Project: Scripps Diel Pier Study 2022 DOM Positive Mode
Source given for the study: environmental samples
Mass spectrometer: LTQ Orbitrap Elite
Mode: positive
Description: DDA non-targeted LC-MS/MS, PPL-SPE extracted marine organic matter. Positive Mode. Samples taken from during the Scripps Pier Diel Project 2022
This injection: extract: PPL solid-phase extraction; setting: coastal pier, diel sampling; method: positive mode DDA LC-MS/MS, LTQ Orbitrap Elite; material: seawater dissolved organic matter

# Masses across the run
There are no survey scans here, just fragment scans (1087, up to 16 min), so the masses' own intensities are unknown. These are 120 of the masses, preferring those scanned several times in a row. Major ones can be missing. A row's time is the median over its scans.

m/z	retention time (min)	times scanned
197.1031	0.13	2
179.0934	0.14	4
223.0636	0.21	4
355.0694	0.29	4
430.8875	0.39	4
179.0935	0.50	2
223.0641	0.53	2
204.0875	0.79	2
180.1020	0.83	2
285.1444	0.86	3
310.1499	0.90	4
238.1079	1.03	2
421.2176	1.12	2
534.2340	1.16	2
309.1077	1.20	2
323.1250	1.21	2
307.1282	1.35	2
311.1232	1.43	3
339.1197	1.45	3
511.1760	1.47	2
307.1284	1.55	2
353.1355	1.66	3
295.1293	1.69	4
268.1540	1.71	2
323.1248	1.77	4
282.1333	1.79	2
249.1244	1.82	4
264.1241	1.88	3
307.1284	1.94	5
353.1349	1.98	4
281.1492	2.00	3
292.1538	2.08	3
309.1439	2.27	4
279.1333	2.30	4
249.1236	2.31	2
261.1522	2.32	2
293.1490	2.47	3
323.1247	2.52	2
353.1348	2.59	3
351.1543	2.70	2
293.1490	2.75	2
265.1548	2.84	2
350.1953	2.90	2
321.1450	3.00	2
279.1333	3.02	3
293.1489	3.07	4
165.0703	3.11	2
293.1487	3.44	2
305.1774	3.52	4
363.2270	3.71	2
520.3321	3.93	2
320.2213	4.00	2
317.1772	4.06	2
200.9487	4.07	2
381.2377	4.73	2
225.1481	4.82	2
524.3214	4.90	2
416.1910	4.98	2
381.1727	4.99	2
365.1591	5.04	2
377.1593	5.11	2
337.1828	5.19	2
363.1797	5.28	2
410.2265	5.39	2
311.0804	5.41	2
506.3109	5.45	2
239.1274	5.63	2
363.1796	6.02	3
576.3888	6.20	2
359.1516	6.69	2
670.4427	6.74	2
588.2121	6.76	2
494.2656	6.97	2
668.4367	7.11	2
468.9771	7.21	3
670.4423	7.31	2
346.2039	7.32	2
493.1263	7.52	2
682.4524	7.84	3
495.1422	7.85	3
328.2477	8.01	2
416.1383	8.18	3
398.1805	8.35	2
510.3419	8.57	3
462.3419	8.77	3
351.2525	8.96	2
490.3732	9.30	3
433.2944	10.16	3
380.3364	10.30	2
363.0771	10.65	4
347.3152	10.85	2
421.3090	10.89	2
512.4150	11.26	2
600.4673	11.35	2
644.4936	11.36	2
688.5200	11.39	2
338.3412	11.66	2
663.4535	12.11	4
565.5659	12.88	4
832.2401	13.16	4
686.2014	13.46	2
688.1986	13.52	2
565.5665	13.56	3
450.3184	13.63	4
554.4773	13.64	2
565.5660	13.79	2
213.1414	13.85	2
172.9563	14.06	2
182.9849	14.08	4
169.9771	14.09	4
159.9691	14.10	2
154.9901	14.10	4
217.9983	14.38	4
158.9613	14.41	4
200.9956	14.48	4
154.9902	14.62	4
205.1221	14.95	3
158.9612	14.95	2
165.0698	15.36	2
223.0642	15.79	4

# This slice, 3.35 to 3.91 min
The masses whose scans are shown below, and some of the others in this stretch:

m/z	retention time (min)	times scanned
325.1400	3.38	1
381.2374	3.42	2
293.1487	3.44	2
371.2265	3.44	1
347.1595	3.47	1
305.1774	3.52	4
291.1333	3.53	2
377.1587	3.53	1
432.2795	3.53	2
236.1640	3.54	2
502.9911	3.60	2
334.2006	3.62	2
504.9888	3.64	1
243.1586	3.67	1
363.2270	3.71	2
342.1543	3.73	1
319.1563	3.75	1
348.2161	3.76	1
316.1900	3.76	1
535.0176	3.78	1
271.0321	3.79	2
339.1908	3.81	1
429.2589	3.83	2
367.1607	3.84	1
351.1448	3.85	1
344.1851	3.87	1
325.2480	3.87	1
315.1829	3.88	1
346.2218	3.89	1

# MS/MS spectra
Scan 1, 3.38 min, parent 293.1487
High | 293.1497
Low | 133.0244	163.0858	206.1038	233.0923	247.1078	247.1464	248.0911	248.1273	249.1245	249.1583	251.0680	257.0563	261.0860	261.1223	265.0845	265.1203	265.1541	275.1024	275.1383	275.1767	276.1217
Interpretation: C15H21N2O4+; most likely C15H20N2O4 as [M+H]+. No structure assigned.
Structure candidates for C15H20N2O4 [M+H]+, most likely first: 12% Bripiodionen, CC(C)C1OC(=C2C(=O)C(CC(N)=O)N=C2O)C=CC1C; 9% Epiderstatin, CC1CC(C)C(O)=NC1=CC(=O)CC1CC(=O)N=C(O)C1; 79% something else
Peak assignments: 133.0244 = C3H5N2O4+; 163.0858 = C9H11N2O+; 206.1038 = C11H14N2O2+•; 248.0911 = C13H14NO4+ loss of C2H7N; 248.1273 = C14H18NO3+ loss of CH3NO; 249.1583 = C14H21N2O2+ loss of CO2; 261.1223 = C14H17N2O3+ loss of CH4O; 265.1541 = C14H21N2O3+ loss of CO; 275.1383 = C15H19N2O3+ loss of H2O; 276.1217 = C15H18NO4+ loss of NH3; 293.1497 = C15H21N2O4+ precursor

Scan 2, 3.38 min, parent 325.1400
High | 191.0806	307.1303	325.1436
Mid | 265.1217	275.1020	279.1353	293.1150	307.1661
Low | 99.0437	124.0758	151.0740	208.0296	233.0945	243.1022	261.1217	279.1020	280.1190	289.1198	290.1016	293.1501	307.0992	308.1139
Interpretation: The ion is C15H21N2O6+. A better scan would help confirm this.

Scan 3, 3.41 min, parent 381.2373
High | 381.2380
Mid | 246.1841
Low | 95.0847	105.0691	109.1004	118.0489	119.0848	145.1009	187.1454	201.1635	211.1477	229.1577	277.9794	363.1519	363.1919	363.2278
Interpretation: Ion C20H33N2O5+; neutral C20H32N2O5, RDBE 6; structure open.
Peak assignments: 95.0847 = C7H11+; 105.0691 = C8H9+; 109.1004 = C8H13+; 118.0489 = C4H8NO3+; 119.0848 = C9H11+; 145.1009 = C11H13+; 201.1635 = C15H21+; 229.1577 = C16H21O+; 246.1841 = C16H24NO+; 381.2380 = C20H33N2O5+ precursor

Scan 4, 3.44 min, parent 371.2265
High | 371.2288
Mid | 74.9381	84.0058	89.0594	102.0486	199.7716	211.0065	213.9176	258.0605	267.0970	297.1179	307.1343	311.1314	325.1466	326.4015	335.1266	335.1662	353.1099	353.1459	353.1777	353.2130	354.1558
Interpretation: Best ion formula, uncertain: C16H35O9+. A better scan would help confirm this.

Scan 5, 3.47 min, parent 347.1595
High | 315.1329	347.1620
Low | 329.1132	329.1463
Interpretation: Losses from the precursor: CH4O to 315.1329. No formula scored well. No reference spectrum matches.

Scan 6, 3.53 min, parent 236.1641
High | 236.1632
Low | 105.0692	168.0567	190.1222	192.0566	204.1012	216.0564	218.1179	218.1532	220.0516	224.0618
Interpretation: The ion is C14H22NO2+. A better scan would help confirm this.

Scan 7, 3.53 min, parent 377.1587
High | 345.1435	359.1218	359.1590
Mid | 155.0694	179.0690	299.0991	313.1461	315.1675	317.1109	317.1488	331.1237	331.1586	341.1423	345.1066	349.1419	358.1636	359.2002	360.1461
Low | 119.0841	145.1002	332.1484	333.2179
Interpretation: Low-mass fragments fit 155.0694 C8H11O3+, 145.1002 C11H13+. No formula scored well. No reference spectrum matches.

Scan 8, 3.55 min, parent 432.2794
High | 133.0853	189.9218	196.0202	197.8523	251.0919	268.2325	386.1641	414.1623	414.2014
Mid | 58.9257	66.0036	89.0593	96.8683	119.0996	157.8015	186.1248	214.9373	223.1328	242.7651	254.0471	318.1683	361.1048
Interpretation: The ion is C18H42NO10+. A better scan would help confirm this.

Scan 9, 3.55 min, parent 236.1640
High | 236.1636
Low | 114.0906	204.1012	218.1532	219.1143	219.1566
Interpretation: C14H22NO2+; most likely C14H21NO2 as [M+H]+. No structure assigned.
Structure candidates for C14H21NO2 [M+H]+, most likely first: 10% N,O-Didesmethyltramadol, CNCC1CCCCC1(O)c1cccc(O)c1; 7% 6-(2-phenylethylamino)hexanoic acid, O=C(O)CCCCCNCCc1ccccc1; 83% something else
Peak assignments: 114.0906 = C6H12NO+; 218.1532 = C14H20NO+ loss of H2O; 236.1636 = C14H22NO2+ precursor

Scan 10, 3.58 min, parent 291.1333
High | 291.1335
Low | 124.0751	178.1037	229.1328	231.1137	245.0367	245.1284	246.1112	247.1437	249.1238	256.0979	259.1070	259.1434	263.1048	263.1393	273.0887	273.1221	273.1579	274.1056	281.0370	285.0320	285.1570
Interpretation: The ion is C15H19N2O4+.

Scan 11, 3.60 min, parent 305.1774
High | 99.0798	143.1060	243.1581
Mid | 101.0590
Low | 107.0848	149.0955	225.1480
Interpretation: Formula candidates: C15H29O4S+ 0.80. The first would be C15H28O4S as [M+H]+. Under C15H29O4S+: peaks explained: 243.1581 C13H23O4+, 225.1480 C13H21O3+, 149.0955 C10H13O+, 143.1060 C8H15O2+, 107.0848 C8H11+, 101.0590 C5H9O2+, 99.0798 C6H11O+. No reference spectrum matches.

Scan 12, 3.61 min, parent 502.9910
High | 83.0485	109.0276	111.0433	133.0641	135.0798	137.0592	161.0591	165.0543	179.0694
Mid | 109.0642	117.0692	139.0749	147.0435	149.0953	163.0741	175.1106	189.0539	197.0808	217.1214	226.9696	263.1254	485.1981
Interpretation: Low-mass fragments fit 149.0953 C10H13O+, 139.0749 C8H11O2+, 137.0592 C8H9O2+, 135.0798 C9H11O+, 117.0692 C9H9+, 111.0433 C6H7O2+, 109.0642 C7H9O+, 109.0276 C6H5O2+, 83.0485 C5H7O+. No formula scored well. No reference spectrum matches.

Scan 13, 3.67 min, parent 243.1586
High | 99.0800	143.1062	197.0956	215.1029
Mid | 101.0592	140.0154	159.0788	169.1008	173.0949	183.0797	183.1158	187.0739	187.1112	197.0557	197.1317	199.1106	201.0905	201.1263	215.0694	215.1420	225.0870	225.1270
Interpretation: Best ion formula, uncertain: C13H23O4+. A better scan would help confirm this.

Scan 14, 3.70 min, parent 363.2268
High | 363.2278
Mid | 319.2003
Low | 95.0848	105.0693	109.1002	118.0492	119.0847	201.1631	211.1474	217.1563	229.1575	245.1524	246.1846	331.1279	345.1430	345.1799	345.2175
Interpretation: Best ion formula, uncertain: C20H31N2O4+.
Peak assignments: 95.0848 = C7H11+; 105.0693 = C8H9+; 109.1002 = C8H13+; 118.0492 = C4H8NO3+; 119.0847 = C9H11+; 201.1631 = C15H21+; 211.1474 = C16H19+; 229.1575 = C16H21O+; 245.1524 = C16H21O2+; 246.1846 = C16H24NO+; 319.2003 = C18H27N2O3+ loss of C2H4O; 363.2278 = C20H31N2O4+ precursor

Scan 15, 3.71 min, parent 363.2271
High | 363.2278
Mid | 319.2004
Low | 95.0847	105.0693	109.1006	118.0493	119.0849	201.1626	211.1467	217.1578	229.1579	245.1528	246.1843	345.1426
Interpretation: Best ion formula, uncertain: C20H31N2O4+.
Peak assignments: 95.0847 = C7H11+; 105.0693 = C8H9+; 109.1006 = C8H13+; 118.0493 = C4H8NO3+; 119.0849 = C9H11+; 201.1626 = C15H21+; 211.1467 = C16H19+; 217.1578 = C15H21O+; 229.1579 = C16H21O+; 245.1528 = C16H21O2+; 246.1843 = C16H24NO+; 319.2004 = C18H27N2O3+ loss of C2H4O; 363.2278 = C20H31N2O4+ precursor

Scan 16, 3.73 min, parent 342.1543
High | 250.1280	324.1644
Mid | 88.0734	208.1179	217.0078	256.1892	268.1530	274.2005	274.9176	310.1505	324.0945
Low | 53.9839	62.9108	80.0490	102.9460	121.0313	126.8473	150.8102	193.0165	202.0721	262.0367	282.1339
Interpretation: Losses from the precursor: C2H2O3 to 268.1530. Low-mass fragments fit 80.0490 C5H6N+. No formula scored well. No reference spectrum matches.

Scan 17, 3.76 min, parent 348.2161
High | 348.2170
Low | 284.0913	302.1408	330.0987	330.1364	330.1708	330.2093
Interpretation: Best ion formula, uncertain: C20H30NO4+. A better scan would help confirm this.

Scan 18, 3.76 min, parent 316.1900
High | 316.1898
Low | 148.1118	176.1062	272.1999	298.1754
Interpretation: Best ion formula, uncertain: C19H26NO3+.
Peak assignments: 148.1118 = C10H14N+; 176.1062 = C11H14NO+; 272.1999 = C18H26NO+ loss of CO2; 316.1898 = C19H26NO3+ precursor

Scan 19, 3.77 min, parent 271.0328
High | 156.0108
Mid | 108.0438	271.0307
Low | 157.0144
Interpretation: [M+H]+ of C9H10N4O2S2: sulfamethizole, Cc1nnc(NS(=O)(=O)c2ccc(N)cc2)s1. Class: Benzene and substituted derivatives.
Structure candidates for C9H10N4O2S2 [M+H]+, most likely first: 93% sulfamethizole, Cc1nnc(NS(=O)(=O)c2ccc(N)cc2)s1; 7% something else
Peak assignments: 108.0438 = C6H6NO+; 156.0108 = C6H6NO2S+ (piece *S(=O)(=O)c1ccc(N)cc1); 271.0307 = C9H11N4O2S2+ precursor

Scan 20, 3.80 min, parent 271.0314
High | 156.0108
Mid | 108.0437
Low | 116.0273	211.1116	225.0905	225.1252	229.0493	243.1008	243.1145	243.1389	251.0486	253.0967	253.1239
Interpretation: [M+H]+ of C9H10N4O2S2: sulfamethizole, Cc1nnc(NS(=O)(=O)c2ccc(N)cc2)s1. A better scan would help confirm this.
Structure candidates for C9H10N4O2S2 [M+H]+, most likely first: 93% sulfamethizole, Cc1nnc(NS(=O)(=O)c2ccc(N)cc2)s1; 7% something else
Peak assignments: 108.0437 = C6H6NO+; 116.0273 = C3H6N3S+; 156.0108 = C6H6NO2S+ (piece *S(=O)(=O)c1ccc(N)cc1)

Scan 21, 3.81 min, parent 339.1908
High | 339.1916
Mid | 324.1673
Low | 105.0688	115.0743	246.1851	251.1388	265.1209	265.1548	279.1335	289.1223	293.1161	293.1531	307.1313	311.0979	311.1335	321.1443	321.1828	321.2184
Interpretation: Formula candidates: C17H27N2O5+ 0.62. The first would be C17H26N2O5 as [M+H]+. Under C17H27N2O5+: fragments: 279.1335 C14H19N2O4+, 251.1388 C13H19N2O3+, 246.1851 C16H24NO+, 115.0743 C6H11O2+, 105.0688 C8H9+. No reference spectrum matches.

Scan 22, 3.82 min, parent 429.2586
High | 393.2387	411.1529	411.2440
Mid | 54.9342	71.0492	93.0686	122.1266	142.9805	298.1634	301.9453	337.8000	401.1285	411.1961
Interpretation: The ion is C21H37N2O7+. A better scan would help confirm this.

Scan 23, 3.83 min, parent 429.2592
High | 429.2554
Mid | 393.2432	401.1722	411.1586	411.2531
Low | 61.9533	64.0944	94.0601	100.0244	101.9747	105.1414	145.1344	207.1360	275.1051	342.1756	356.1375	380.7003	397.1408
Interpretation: The ion is C21H37N2O7+. A better scan would help confirm this.

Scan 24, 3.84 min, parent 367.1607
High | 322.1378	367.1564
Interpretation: Losses from the precursor: CH3NO to 322.1378. Formula candidates: C16H23N4O6+ 0.41. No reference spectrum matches.

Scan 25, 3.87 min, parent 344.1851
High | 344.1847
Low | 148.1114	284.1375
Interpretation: The ion is C20H26NO4+.
Peak assignments: 148.1114 = C10H14N+; 344.1847 = C20H26NO4+ precursor

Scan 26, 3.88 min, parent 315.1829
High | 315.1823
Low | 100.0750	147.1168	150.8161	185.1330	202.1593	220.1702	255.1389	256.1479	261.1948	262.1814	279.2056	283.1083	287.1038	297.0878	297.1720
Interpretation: Losses from the precursor: H2O to 297.1720, HCl to 279.2056. Low-mass fragments fit 100.0750 C5H10NO+. No formula scored well. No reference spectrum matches.

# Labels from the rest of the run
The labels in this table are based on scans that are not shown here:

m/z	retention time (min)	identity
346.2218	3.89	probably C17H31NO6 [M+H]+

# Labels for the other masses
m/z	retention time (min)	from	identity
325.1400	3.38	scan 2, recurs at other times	probably C15H21N2O6+ (perhaps background, or a peak's tail)
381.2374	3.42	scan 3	C20H33N2O5+
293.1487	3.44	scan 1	probably C15H20N2O4 [M+H]+
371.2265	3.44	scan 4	tentatively C16H35O9+
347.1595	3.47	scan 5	unassigned
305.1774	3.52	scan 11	unassigned
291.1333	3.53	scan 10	probably C15H19N2O4+
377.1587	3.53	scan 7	unassigned
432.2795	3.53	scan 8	probably C18H42NO10+
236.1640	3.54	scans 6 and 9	probably C14H21NO2 [M+H]+
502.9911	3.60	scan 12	unassigned
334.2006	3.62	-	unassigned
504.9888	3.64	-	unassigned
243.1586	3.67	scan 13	tentatively C13H23O4+
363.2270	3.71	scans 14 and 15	tentatively C20H31N2O4+
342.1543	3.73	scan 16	unassigned
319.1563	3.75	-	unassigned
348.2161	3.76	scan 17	tentatively C20H30NO4+
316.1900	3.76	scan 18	tentatively C19H26NO3+
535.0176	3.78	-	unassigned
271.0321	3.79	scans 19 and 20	sulfamethizole, C9H10N4O2S2 [M+H]+, often an added standard
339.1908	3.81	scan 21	unassigned
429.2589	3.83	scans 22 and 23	probably C21H37N2O7+
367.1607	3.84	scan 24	unassigned
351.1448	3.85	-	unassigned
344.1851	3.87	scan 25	C20H26NO4+
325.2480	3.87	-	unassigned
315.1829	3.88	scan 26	unassigned